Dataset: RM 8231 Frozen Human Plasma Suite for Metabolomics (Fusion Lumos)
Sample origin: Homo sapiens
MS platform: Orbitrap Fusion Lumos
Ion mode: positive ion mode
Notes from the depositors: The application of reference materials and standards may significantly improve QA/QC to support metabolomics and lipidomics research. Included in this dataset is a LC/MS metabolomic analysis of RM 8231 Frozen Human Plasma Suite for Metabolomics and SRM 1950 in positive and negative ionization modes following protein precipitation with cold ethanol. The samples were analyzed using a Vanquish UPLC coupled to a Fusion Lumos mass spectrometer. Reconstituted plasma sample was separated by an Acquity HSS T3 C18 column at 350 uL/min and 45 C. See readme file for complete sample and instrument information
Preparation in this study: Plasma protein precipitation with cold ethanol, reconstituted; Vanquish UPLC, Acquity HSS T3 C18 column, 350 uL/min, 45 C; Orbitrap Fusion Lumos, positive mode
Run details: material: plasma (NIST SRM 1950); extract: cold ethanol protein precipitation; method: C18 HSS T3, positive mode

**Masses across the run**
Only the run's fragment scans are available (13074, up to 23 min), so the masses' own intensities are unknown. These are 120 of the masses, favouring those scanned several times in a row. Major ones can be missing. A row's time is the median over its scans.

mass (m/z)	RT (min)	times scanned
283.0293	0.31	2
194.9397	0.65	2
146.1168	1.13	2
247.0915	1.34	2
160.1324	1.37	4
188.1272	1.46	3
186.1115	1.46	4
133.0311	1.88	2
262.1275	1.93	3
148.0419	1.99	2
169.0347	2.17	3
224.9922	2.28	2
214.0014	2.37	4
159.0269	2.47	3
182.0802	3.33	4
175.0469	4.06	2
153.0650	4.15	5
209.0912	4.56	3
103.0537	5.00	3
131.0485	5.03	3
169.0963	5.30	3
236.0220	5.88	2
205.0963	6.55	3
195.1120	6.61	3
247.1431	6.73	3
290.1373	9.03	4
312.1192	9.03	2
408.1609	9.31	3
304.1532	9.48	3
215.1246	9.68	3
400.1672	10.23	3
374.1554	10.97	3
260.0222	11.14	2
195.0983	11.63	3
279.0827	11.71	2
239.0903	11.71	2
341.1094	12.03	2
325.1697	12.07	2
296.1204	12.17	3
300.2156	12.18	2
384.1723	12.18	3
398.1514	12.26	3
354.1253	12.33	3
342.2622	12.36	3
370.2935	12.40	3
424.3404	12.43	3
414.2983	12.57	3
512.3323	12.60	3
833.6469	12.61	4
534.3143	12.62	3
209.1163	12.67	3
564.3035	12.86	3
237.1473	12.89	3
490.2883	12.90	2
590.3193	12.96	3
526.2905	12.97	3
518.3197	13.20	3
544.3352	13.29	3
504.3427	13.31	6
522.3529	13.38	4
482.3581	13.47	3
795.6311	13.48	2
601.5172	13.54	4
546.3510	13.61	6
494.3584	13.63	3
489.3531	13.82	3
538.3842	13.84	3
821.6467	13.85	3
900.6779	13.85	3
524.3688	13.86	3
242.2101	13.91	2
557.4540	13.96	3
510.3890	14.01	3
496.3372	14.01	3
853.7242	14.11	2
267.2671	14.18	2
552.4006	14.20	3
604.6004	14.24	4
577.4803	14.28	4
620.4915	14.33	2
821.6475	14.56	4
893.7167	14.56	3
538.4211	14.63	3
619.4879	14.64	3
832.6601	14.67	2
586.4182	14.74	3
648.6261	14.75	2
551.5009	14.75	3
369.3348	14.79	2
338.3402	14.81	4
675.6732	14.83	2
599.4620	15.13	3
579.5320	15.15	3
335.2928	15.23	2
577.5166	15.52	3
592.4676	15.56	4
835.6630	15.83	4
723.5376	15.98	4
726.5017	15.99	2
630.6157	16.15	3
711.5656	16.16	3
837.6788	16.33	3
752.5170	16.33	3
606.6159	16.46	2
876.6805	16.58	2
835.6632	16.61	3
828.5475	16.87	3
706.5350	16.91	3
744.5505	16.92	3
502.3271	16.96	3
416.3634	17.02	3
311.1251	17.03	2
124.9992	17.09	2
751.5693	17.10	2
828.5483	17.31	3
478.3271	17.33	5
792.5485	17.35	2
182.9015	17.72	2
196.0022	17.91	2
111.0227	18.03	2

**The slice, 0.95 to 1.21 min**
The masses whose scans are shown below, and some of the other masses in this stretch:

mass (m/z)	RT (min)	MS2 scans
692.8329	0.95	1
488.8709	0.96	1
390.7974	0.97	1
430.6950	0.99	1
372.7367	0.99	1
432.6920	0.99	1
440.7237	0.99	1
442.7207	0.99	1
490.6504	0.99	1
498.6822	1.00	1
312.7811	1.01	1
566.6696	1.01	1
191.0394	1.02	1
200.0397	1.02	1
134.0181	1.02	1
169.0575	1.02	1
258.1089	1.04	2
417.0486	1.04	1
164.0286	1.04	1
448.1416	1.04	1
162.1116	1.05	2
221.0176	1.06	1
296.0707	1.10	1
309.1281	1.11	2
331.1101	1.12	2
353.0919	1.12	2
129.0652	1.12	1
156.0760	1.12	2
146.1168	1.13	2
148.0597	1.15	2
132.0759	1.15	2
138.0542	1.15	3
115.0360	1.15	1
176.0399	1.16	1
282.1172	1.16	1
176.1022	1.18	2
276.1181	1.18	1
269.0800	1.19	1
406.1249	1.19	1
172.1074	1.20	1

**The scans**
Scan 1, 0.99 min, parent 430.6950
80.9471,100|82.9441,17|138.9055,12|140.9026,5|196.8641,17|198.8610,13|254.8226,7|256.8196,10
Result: Reads as inorganic or metal-containing ion.

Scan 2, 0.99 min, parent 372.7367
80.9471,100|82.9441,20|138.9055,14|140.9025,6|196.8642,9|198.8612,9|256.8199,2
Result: Reads as inorganic or metal-containing ion.

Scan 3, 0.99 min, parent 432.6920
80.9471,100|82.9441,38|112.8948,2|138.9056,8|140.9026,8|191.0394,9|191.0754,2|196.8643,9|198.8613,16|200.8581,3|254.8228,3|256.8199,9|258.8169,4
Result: Reads as inorganic or metal-containing ion.

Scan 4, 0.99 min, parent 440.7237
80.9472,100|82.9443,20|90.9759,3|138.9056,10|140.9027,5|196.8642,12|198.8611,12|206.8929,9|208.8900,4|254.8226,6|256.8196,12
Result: Reads as inorganic or metal-containing ion.

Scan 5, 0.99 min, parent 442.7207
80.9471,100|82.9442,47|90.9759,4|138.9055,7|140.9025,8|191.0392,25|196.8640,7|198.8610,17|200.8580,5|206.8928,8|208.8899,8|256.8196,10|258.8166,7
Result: Reads as inorganic or metal-containing ion.

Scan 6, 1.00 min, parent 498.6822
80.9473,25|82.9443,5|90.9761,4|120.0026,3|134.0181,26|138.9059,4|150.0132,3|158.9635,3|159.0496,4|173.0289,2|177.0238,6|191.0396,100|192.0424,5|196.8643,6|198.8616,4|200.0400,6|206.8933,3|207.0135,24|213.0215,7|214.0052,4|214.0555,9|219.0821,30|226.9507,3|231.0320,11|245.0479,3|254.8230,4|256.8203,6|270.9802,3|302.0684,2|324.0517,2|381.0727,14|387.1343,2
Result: Reads as inorganic or metal-containing ion. This scan alone may not settle the call.

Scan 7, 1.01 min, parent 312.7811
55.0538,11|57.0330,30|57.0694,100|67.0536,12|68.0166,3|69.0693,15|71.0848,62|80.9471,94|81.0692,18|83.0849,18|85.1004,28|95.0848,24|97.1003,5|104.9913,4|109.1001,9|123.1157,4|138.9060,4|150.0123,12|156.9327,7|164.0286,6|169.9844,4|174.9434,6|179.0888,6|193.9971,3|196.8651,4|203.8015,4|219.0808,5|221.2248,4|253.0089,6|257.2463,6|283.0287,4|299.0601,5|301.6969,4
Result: Probably not a sample metabolite as such: salt cluster ion, Cl5Na6+. This scan alone may not settle the call.

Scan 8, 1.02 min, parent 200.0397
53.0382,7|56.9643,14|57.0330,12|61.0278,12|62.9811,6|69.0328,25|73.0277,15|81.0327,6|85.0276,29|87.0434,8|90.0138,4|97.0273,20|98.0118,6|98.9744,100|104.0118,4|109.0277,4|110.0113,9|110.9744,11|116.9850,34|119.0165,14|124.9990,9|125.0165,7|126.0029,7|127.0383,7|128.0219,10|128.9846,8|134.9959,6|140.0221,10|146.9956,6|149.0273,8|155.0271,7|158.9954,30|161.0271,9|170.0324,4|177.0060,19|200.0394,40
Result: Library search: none. No formula scored well.

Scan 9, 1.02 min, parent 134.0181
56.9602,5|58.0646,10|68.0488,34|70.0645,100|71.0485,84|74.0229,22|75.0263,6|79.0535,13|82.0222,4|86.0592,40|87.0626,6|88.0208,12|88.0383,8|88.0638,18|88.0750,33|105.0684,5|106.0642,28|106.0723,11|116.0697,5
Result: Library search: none. No formula scored well.

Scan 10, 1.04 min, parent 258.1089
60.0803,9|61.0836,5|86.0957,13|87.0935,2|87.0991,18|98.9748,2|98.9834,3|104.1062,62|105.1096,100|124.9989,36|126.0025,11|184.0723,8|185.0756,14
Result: Ion formula C8H21NO6P+; adduct and structure open. Much of the strong signal is not assigned to this ion.

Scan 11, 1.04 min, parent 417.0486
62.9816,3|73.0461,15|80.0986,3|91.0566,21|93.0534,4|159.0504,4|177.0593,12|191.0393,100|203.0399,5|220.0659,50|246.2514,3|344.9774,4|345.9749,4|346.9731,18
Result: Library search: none. Tentative formulas, best first: C20H12F3N2O3S+, score 0.89. The first would be C20H11F3N2O3S as [M+H]+. Under C20H12F3N2O3S+: fragment formulas: 203.0399 C11H5F2N2+, 191.0393 C10H5F2N2+.

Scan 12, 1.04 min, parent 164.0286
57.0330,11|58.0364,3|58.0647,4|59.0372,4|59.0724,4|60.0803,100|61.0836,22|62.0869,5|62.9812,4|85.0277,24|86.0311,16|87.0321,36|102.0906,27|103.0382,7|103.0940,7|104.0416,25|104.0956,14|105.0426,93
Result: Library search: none. No formula scored well.

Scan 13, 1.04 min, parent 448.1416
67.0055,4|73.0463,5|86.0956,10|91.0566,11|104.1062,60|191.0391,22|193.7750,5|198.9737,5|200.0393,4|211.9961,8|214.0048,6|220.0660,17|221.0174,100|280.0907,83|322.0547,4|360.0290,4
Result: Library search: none. No formula scored well. Low-mass fragments fit 104.1062 C5H14NO+, 86.0956 C5H12N+. Commonly read as 104.1062 (choline), though other structures fit.

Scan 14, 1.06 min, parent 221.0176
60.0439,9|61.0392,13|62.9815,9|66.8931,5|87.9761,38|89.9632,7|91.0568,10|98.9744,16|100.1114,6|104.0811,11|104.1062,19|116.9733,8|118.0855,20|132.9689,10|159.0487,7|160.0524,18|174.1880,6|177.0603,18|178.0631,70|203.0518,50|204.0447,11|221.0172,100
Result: Ion formula C5H11NaO6P+; adduct and structure open. May be an in-source fragment. Much of the strong signal is not assigned to this ion.

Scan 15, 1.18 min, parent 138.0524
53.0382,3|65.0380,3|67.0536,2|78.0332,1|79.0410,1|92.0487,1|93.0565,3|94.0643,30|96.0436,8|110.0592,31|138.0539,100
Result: Ion formula C7H8NO2+; adduct and structure open.
Peaks:
- m/z 53.0382 C4H5+
- m/z 65.0380 C5H5+
- m/z 67.0536 C5H7+
- m/z 94.0643 C6H8N+
- m/z 96.0436 C5H6NO+
- m/z 110.0592 C6H8NO+
- m/z 138.0539 C7H8NO2+ (precursor)

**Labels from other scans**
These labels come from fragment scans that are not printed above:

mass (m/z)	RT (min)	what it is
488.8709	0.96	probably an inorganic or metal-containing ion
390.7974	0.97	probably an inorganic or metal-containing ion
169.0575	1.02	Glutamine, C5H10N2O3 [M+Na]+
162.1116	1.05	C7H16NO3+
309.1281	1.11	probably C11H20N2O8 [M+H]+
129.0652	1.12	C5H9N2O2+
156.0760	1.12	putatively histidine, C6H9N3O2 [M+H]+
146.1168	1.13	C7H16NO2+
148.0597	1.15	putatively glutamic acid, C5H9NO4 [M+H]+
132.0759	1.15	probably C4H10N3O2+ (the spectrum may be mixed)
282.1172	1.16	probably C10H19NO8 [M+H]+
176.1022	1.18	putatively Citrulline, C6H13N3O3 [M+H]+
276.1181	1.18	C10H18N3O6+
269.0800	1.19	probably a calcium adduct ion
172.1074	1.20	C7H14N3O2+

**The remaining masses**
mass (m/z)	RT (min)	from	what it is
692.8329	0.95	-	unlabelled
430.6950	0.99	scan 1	probably an inorganic or metal-containing ion
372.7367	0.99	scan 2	probably an inorganic or metal-containing ion
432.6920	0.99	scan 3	probably an inorganic or metal-containing ion
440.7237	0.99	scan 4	probably an inorganic or metal-containing ion
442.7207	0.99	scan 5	probably an inorganic or metal-containing ion
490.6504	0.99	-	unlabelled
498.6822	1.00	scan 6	probably an inorganic or metal-containing ion
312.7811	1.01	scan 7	probably a salt cluster ion
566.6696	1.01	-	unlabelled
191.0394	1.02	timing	probably [M+2Na-H]+ of the molecule that gives 169.0575 (Glutamine)
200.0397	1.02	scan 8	unlabelled
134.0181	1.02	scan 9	unlabelled
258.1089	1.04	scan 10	probably C8H21NO6P+ (the spectrum may be mixed)
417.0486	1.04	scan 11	unlabelled
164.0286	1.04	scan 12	unlabelled
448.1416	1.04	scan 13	unlabelled
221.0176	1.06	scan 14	probably C5H11NaO6P+ (the spectrum may be mixed)
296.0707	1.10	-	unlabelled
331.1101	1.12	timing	probably [M+Na]+ of the molecule that gives 309.1281 (C11H20N2O8)
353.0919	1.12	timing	probably [M+2Na-H]+ of the molecule that gives 309.1281 (C11H20N2O8)
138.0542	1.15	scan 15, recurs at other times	C7H8NO2+ (perhaps background, or a peak's tail)
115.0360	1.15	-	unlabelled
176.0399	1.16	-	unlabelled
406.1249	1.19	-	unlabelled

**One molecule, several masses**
- At 1.02 min, 2 masses probably come from one molecule, Glutamine (C5H10N2O3): 169.0575 [M+Na]+ and 191.0394 [M+2Na-H]+.
- At 1.11 min, 3 masses probably come from one molecule, C11H20N2O8: 309.1281 [M+H]+, 331.1101 [M+Na]+ and 353.0919 [M+2Na-H]+.